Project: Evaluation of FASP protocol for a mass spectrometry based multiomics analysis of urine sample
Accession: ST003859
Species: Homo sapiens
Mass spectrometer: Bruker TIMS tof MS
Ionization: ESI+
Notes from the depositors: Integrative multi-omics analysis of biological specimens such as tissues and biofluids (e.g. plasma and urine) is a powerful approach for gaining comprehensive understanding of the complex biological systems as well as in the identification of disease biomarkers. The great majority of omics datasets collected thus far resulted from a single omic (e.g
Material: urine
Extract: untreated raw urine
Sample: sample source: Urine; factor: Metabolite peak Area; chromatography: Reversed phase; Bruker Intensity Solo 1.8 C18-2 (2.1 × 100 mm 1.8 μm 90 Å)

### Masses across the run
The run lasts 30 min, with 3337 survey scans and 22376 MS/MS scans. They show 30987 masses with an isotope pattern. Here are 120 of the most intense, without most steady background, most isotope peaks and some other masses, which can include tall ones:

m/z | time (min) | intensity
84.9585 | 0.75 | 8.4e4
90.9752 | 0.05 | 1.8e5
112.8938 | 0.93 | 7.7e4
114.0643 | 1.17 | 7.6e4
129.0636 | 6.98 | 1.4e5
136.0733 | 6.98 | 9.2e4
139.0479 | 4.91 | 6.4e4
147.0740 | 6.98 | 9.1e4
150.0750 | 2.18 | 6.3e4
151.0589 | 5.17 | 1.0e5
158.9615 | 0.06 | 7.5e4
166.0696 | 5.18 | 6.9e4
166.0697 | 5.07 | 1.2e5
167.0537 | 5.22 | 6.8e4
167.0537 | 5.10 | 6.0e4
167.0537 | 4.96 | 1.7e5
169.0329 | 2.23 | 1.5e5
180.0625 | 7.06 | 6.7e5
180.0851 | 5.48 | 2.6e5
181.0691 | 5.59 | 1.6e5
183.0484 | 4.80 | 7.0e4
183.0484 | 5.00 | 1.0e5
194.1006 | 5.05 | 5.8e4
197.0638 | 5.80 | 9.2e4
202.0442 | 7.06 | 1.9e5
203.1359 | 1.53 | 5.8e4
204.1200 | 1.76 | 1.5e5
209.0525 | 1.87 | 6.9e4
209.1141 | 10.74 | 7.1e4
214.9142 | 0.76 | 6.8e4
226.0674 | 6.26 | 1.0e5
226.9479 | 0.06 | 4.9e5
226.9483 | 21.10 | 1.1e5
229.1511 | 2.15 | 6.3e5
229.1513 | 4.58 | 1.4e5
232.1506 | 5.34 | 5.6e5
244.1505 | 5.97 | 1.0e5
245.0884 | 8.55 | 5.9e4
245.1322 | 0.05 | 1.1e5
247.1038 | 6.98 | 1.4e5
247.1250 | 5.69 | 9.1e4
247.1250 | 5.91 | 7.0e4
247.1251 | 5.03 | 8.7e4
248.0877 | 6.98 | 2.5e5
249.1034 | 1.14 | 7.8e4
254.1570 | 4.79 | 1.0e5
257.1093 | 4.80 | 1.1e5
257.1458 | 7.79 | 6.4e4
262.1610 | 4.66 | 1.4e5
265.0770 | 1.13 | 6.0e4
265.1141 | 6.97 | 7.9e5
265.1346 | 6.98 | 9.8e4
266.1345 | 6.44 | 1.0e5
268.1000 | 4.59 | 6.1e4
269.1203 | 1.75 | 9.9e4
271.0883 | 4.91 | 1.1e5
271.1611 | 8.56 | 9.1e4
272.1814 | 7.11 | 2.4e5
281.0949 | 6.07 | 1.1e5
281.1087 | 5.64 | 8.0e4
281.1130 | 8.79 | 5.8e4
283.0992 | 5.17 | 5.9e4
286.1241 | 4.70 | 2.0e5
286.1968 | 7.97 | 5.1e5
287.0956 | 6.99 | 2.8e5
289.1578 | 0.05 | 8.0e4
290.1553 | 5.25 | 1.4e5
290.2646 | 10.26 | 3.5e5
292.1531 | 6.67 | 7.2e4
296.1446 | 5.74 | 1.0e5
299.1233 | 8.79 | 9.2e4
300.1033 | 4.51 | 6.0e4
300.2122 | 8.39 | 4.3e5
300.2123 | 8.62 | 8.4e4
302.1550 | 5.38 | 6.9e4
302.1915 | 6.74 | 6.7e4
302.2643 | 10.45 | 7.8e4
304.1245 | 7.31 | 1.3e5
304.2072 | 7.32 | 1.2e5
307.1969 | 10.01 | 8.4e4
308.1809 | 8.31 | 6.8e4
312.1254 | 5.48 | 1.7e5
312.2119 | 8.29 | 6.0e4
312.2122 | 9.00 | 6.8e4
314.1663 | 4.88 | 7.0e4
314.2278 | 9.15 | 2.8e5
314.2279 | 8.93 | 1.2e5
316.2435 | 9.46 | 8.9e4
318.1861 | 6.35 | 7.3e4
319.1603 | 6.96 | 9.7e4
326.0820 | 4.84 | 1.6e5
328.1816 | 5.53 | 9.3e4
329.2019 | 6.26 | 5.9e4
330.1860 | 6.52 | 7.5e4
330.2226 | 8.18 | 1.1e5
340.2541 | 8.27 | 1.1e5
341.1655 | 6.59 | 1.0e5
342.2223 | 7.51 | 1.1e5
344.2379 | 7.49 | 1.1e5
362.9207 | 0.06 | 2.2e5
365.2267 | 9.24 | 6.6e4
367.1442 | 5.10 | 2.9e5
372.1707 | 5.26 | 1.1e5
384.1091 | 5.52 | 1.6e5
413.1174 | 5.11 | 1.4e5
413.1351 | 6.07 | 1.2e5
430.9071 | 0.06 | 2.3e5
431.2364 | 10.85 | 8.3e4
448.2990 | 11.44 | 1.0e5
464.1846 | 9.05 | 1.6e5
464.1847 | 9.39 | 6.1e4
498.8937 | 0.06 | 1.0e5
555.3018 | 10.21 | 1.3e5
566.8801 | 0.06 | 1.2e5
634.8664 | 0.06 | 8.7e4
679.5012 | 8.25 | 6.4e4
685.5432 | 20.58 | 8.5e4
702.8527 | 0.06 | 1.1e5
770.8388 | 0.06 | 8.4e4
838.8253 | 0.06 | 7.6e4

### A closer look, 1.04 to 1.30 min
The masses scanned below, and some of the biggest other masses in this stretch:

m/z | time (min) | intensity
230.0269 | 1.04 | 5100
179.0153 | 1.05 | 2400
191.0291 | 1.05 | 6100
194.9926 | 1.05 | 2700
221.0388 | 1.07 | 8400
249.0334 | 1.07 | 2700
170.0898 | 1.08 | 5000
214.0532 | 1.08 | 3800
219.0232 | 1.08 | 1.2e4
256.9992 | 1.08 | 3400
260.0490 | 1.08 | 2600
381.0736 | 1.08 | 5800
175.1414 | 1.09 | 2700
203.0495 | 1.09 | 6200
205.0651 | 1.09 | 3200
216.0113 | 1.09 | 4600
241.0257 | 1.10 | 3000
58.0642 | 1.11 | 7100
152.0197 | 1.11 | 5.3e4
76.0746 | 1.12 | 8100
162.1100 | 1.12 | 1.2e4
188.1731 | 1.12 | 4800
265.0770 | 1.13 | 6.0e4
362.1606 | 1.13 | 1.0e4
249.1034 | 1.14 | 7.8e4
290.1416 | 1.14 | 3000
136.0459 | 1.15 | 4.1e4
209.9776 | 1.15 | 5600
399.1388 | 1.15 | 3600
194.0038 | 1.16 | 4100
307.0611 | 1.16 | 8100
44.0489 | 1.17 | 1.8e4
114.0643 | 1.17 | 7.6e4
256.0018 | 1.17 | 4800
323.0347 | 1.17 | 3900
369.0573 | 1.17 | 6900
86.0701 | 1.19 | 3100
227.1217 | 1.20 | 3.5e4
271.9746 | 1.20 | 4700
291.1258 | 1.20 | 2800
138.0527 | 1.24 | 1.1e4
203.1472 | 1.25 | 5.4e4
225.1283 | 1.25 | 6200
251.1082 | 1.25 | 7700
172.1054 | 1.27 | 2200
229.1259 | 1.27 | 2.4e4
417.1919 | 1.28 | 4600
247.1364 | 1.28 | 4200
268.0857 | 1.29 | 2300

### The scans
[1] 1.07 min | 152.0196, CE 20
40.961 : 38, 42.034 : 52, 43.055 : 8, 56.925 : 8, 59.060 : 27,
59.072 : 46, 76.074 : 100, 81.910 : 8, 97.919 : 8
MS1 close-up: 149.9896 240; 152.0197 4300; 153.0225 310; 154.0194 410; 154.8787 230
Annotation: Tentative composition C4H7KN3O+. Another ion of the same compound would help confirm this. Some main peaks are unassigned, so the spectrum may be mixed.

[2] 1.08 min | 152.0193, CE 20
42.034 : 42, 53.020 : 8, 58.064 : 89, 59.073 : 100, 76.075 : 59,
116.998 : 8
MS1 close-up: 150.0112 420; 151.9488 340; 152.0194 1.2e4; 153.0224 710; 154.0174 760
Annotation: Tentative formulas, best first: C4H10NOS2+, score 0.53. If C4H10NOS2+: assigned product ions: 76.075 C3H10NO+, 58.064 C3H8N+, 42.034 C2H4N+.

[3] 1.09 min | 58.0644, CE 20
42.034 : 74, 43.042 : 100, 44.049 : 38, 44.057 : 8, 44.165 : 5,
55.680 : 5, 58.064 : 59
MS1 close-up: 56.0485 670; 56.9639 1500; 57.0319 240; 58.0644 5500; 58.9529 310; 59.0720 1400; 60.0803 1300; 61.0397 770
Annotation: Tentative composition C3H8N+. Possibly formed in the source.
Peak assignments:
- 42.034 = C2H4N+ (CH4 lost)
- 44.049 = C2H6N+ (CH2 lost)
- 58.064 = C3H8N+ (precursor)

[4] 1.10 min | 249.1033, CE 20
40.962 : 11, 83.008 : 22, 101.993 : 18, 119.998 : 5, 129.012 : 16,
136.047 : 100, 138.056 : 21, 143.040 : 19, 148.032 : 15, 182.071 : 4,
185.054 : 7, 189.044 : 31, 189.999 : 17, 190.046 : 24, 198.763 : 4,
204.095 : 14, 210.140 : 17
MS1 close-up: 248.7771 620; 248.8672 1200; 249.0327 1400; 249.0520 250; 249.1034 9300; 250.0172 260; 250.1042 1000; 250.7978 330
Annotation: Appears at about the same time as scan 1, and the two masses fit one molecule, C4H7N3O, as [M+K]+ there and [2M+Na]+ here. Tentatively Creatinine, CN1CC(=O)NC1=N (C4H7N3O, [2M+Na]+). Another ion of the same compound would help confirm this.
Peak assignments:
- 101.993 = C4HNNaO+ (C4H13N5O lost)
- 136.047 = C4H7N3NaO+ (C4H7N3O lost)

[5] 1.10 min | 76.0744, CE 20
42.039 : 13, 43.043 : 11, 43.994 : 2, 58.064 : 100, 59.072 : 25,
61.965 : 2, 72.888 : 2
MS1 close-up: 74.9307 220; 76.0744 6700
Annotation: [M+H]+ of C3H9NO; a weak lead is Trimethylamine N-oxide, C[N+](C)(C)[O-] or something close to it.
Structure candidates, most likely first:
- Trimethylamine N-oxide, C[N+](C)(C)[O-] as [M+H]+ (0.33)
- 1-Amino-2-propanol, CC(O)CN as [M+H]+ (0.03)
- Hydroxytrimethylaminium, C[N+](C)(C)O as [M]+ (0.03)
- something else (0.61)
Peak assignments:
- 58.064 = C3H8N+ (H2O lost)

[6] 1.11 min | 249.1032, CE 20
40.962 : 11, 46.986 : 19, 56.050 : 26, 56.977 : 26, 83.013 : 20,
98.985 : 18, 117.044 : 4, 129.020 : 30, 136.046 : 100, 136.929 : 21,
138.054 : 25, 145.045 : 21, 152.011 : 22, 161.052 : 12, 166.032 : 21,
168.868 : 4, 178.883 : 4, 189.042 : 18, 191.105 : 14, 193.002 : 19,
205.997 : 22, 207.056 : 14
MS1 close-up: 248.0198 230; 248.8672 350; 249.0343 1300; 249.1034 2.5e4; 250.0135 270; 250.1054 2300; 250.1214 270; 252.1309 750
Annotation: Comes out with scan 1, and together they fit one molecule, C4H7N3O, as [M+K]+ there and [2M+Na]+ here. Tentatively Creatinine, CN1CC(=O)NC1=N (C4H7N3O, [2M+Na]+). Another ion of the same compound would help confirm this.
Peak assignments:
- 56.050 = C3H6N+ (C5H8N5NaO2 lost)
- 83.013 = C4H3O2+ (C4H11N6Na lost)

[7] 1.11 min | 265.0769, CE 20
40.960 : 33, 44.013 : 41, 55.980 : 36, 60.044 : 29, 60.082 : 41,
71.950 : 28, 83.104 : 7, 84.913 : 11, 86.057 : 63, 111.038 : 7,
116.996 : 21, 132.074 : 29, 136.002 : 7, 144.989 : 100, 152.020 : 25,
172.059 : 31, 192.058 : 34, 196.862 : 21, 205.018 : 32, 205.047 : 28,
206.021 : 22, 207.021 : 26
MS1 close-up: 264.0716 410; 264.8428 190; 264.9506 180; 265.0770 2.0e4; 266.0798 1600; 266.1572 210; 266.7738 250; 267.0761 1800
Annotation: Appears at about the same time as scan 4, and the two masses fit one molecule, C4H7N3O, as [2M+Na]+ there and [2M+K]+ here. Without that clue: Small ions: 60.082 C3H10N+, 60.044 C2H6NO+.

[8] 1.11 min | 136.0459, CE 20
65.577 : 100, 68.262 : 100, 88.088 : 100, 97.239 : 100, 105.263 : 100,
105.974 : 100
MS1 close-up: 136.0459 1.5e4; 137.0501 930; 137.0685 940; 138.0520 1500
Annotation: Elutes with scan 4, and together they fit one molecule, C4H7N3O, as [2M+Na]+ there and [M+Na]+ here. So this ion is probably C4H7N3NaO+.

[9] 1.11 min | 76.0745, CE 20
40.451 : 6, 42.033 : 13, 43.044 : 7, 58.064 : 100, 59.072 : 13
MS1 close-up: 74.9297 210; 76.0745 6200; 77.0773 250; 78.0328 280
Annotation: [M+H]+ of C3H9NO, probably Trimethylamine N-oxide, C[N+](C)(C)[O-]. Class: Organonitrogen compounds.
Structure candidates for C3H9NO [M+H]+, most likely first:
- Trimethylamine N-oxide, C[N+](C)(C)[O-] (0.87)
- something else (0.13)
Peak assignments:
- 42.033 = C2H4N+
- 58.064 = C3H8N+ (H2O lost)

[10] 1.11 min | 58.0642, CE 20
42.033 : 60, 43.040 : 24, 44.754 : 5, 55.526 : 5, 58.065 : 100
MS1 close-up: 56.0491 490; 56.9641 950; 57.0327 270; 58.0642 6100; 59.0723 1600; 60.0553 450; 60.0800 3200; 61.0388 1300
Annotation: Tentative composition C3H8N+. A better scan would help confirm this.
Structure candidates, most likely first:
- Allylamine, C=CCN as [M+H]+ (0.09)
- 1-Amino-2-propanol, CC(O)CN as [M+H-H2O]+ (0.06)
- Propyleneimine, CC1CN1 as [M+H]+ (0.06)
- Azetidine, C1CNC1 as [M+H]+ (0.04)
- Cyclopropylamine, NC1CC1 as [M+H]+ (0.03)
- something else (0.72)
Peak assignments:
- 42.033 = C2H4N+ (CH4 lost)
- 58.065 = C3H8N+ (precursor)

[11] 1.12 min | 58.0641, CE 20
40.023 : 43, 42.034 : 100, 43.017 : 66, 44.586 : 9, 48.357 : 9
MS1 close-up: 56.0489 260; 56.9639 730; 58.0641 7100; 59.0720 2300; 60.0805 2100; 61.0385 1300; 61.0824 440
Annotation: Tentative composition C3H8N+. A better scan would help confirm this. Some main peaks are unassigned, so the spectrum may be mixed.

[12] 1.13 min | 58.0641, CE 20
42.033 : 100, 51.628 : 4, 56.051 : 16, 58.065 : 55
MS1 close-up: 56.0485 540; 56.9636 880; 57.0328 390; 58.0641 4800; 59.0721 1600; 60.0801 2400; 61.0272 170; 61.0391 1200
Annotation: Composition C3H8N+; not identified further. A better scan would help confirm this.
Structure candidates for C3H7N [M+H]+, most likely first:
- Allylamine, C=CCN (0.28)
- Propyleneimine, CC1CN1 (0.13)
- Azetidine, C1CNC1 (0.09)
- something else (0.50)
Peak assignments:
- 42.033 = C2H4N+ (CH4 lost)
- 58.065 = C3H8N+ (precursor)

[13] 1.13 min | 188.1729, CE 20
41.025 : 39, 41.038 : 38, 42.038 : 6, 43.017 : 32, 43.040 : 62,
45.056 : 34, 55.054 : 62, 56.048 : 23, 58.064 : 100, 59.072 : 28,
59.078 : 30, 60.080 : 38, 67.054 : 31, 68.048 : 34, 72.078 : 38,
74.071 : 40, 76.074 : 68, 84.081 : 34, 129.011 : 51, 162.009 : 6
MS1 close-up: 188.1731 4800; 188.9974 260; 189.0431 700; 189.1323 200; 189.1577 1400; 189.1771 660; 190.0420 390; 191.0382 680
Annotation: Composition C9H22N3O+; not identified further. A better scan would help confirm this.
Peak assignments:
- 41.038 = C3H5+ (C6H17N3O lost)
- 43.017 = C2H3O+ (C7H19N3 lost)
- 55.054 = C4H7+ (C5H15N3O lost)
- 56.048 = C3H6N+ (C6H16N2O lost)
- 58.064 = C3H8N+ (C6H14N2O lost)
- 60.080 = C3H10N+ (C6H12N2O lost)
- 67.054 = C5H7+
- 68.048 = C4H6N+
- 76.074 = C3H10NO+ (C6H12N2 lost)
- 84.081 = C5H10N+ (C4H12N2O lost)

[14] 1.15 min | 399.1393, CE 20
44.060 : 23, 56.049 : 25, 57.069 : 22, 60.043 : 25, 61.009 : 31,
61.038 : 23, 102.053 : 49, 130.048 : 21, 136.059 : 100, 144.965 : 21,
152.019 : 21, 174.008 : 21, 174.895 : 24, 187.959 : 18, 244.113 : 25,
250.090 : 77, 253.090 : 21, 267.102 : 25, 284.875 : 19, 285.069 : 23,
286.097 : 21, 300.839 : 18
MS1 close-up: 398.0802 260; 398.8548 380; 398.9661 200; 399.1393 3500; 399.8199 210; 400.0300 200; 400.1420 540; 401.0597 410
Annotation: Tentative composition C15H23N6O5S+.
Peak assignments:
- 56.049 = C3H6N+
- 57.069 = C4H9+
- 244.113 = C10H18N3O2S+ (C5H5N3O3 lost)
- 267.102 = C10H15N6OS+ (C5H8O4 lost)
- 285.069 = C12H9N6O3+
- 286.097 = C10H16N5O3S+ (C5H7NO2 lost)

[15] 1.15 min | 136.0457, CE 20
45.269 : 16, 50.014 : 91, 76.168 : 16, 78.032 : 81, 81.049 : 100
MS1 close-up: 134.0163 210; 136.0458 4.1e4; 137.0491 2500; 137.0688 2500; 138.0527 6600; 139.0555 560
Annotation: Elutes with scan 4, and the two masses fit one molecule, C4H7N3O, as [2M+Na]+ there and [M+Na]+ here. The ion is then C4H7N3NaO+.
Peak assignments:
- 78.032 = C3H5NNa+ (CH2N2O lost)

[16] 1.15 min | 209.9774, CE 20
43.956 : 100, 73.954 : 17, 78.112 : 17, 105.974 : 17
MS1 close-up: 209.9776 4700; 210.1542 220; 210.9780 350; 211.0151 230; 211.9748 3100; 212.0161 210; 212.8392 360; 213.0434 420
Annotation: Likely inorganic or metal-containing ion.

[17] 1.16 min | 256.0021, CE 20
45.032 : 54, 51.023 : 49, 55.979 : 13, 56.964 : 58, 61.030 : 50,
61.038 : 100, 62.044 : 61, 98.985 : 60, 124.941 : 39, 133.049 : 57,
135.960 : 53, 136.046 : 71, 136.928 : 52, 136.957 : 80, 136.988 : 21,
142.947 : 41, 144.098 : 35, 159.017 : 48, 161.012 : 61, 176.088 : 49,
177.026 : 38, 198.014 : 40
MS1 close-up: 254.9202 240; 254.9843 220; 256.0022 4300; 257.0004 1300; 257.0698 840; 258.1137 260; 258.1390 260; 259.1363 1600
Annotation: Small ions: 51.023 C4H3+, 45.032 C2H5O+.

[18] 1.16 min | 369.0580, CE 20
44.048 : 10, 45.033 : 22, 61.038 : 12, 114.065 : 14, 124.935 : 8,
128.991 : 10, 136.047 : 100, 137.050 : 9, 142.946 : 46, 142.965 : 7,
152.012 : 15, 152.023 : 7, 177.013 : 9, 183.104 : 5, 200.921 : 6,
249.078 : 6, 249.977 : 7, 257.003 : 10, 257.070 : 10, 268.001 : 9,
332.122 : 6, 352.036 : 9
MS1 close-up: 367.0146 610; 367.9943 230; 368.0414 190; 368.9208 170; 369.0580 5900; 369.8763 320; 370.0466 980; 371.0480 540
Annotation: Small ions: 45.033 C2H5O+, 44.048 C2H6N+.

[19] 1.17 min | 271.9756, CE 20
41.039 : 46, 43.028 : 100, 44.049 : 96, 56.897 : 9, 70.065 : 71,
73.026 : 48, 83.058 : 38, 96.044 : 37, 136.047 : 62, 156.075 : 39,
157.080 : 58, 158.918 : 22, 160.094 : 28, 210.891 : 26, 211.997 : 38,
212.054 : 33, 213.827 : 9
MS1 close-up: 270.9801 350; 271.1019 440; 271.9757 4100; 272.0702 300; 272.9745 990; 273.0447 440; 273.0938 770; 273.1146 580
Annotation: Small ions: 70.065 C4H8N+, 44.049 C2H6N+, 41.039 C3H5+. Commonly read as 70.065 (proline immonium), though other structures fit.

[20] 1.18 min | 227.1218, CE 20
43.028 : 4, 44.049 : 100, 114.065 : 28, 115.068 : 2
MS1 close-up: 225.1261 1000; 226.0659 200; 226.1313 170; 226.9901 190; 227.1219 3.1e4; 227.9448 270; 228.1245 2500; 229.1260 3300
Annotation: Tentative composition C8H15N6O2+.
Peak assignments:
- 44.049 = C2H6N+ (C6H9N5O2 lost)
- 114.065 = C4H8N3O+ (C4H7N3O lost)

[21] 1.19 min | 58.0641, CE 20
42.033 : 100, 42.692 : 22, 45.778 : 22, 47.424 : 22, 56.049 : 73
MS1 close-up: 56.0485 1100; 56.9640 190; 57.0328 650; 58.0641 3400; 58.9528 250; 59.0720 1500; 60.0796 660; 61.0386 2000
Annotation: Composition C3H8N+; not identified further. A better scan would help confirm this.

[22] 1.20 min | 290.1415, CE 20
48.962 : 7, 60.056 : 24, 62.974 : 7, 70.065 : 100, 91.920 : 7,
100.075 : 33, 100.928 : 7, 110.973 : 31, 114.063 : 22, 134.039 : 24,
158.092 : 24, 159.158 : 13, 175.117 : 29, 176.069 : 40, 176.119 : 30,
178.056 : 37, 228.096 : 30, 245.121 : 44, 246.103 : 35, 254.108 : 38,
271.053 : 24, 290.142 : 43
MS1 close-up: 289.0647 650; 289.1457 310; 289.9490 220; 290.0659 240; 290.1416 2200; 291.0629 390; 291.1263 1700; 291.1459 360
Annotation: Losses from the precursor: CH3NO to 245.121. Small ions: 159.158 C7H19N4+, 70.065 C4H8N+. Commonly read as 70.065 (proline immonium), though other structures fit.

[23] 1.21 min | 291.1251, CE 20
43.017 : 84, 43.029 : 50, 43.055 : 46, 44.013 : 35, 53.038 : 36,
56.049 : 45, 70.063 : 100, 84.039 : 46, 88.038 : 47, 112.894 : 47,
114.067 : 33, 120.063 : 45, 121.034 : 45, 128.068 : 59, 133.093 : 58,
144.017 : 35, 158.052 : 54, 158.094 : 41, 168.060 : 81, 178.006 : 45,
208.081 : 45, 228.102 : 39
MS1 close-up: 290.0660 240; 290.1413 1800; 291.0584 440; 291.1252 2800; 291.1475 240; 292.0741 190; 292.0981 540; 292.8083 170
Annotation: Tentatively Argininosuccinic acid, N=C(NCCCC(N)C(=O)O)NC(CC(=O)O)C(=O)O (C10H18N4O6, [M+H]+). A better scan would help confirm this.
Structure candidates for C10H18N4O6 [M+H]+, most likely first:
- Argininosuccinic acid, N=C(NCCCC(N)C(=O)O)NC(CC(=O)O)C(=O)O (0.55)
- something else (0.45)
Peak assignments:
- 43.017 = C2H3O+
- 43.055 = C3H7+
- 44.013 = CH2NO+
- 53.038 = C4H5+
- 56.049 = C3H6N+
- 70.063 = C4H8N+
- 88.038 = C3H6NO2+
- 168.060 = C3H10N3O5+ (C7H9NO lost)
- 208.081 = C7H14NO6+ (C3H5N3 lost)

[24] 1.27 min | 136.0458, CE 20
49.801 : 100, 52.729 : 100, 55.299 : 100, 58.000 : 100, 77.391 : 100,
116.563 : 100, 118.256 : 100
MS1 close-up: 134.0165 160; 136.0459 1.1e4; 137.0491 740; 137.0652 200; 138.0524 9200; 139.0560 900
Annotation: Comes out with scan 4, and the two masses fit one molecule, C4H7N3O, as [2M+Na]+ there and [M+Na]+ here. That would make the ion C4H7N3NaO+.

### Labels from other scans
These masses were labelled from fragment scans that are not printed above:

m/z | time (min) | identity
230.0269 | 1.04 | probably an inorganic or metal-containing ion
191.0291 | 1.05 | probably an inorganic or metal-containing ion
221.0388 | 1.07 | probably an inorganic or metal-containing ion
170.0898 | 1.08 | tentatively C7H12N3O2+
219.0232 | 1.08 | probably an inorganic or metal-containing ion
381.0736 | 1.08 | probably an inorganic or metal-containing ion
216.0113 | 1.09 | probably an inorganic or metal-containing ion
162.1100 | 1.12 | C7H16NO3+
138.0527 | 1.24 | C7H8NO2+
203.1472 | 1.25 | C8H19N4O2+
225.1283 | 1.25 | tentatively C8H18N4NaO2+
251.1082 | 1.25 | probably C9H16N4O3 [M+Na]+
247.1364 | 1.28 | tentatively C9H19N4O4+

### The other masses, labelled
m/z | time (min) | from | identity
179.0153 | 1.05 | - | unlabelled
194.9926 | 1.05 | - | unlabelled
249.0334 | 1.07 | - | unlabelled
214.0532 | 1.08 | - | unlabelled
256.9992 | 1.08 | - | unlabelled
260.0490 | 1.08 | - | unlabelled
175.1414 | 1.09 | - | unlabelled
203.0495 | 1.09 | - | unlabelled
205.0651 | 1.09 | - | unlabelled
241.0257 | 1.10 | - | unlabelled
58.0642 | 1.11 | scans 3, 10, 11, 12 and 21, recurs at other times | tentatively C3H8N+ (perhaps background, or a peak's tail)
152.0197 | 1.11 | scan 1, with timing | probably [M+K]+ of the molecule that gives 249.1034 (tentatively Creatinine)
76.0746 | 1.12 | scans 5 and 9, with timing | likely Trimethylamine N-oxide, C3H9NO [M+H]+, though it may just be an in-source fragment of the molecule that gives 188.1731 (C9H22N3O+)
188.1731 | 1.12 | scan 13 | probably C9H22N3O+
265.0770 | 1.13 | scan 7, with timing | probably [2M+K]+ of the molecule that gives 249.1034 (tentatively Creatinine)
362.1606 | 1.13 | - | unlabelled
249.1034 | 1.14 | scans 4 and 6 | tentatively Creatinine, C4H7N3O [2M+Na]+
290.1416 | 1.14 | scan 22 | unlabelled
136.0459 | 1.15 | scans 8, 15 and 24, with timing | probably [M+Na]+ of the molecule that gives 249.1034 (tentatively Creatinine)
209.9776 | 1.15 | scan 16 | probably an inorganic or metal-containing ion
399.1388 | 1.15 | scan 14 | tentatively C15H23N6O5S+
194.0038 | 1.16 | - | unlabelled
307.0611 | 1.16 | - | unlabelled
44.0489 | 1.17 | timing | probably an in-source fragment of the molecule that gives 227.1217 (tentatively C8H15N6O2+)
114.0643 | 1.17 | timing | probably [M+H]+ of the molecule that gives 249.1034 (tentatively Creatinine)
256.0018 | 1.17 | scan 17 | unlabelled
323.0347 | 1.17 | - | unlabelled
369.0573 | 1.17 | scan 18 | unlabelled
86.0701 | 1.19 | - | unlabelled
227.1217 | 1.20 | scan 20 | tentatively C8H15N6O2+
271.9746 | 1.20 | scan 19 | unlabelled
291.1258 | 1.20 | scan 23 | tentatively Argininosuccinic acid, C10H18N4O6 [M+H]+
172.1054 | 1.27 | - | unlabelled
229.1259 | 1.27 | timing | probably [M+H]+ of the molecule that gives 251.1082 (C9H16N4O3)
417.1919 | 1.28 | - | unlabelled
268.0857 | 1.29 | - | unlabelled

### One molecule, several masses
- At 1.14 min, 5 masses probably come from one molecule, tentatively Creatinine (C4H7N3O): 249.1034 [2M+Na]+, 114.0643 [M+H]+, 136.0459 [M+Na]+, 152.0197 [M+K]+ and 265.0770 [2M+K]+.
- At 1.25 min, 2 masses probably come from one molecule, C9H16N4O3: 251.1082 [M+Na]+ and 229.1259 [M+H]+.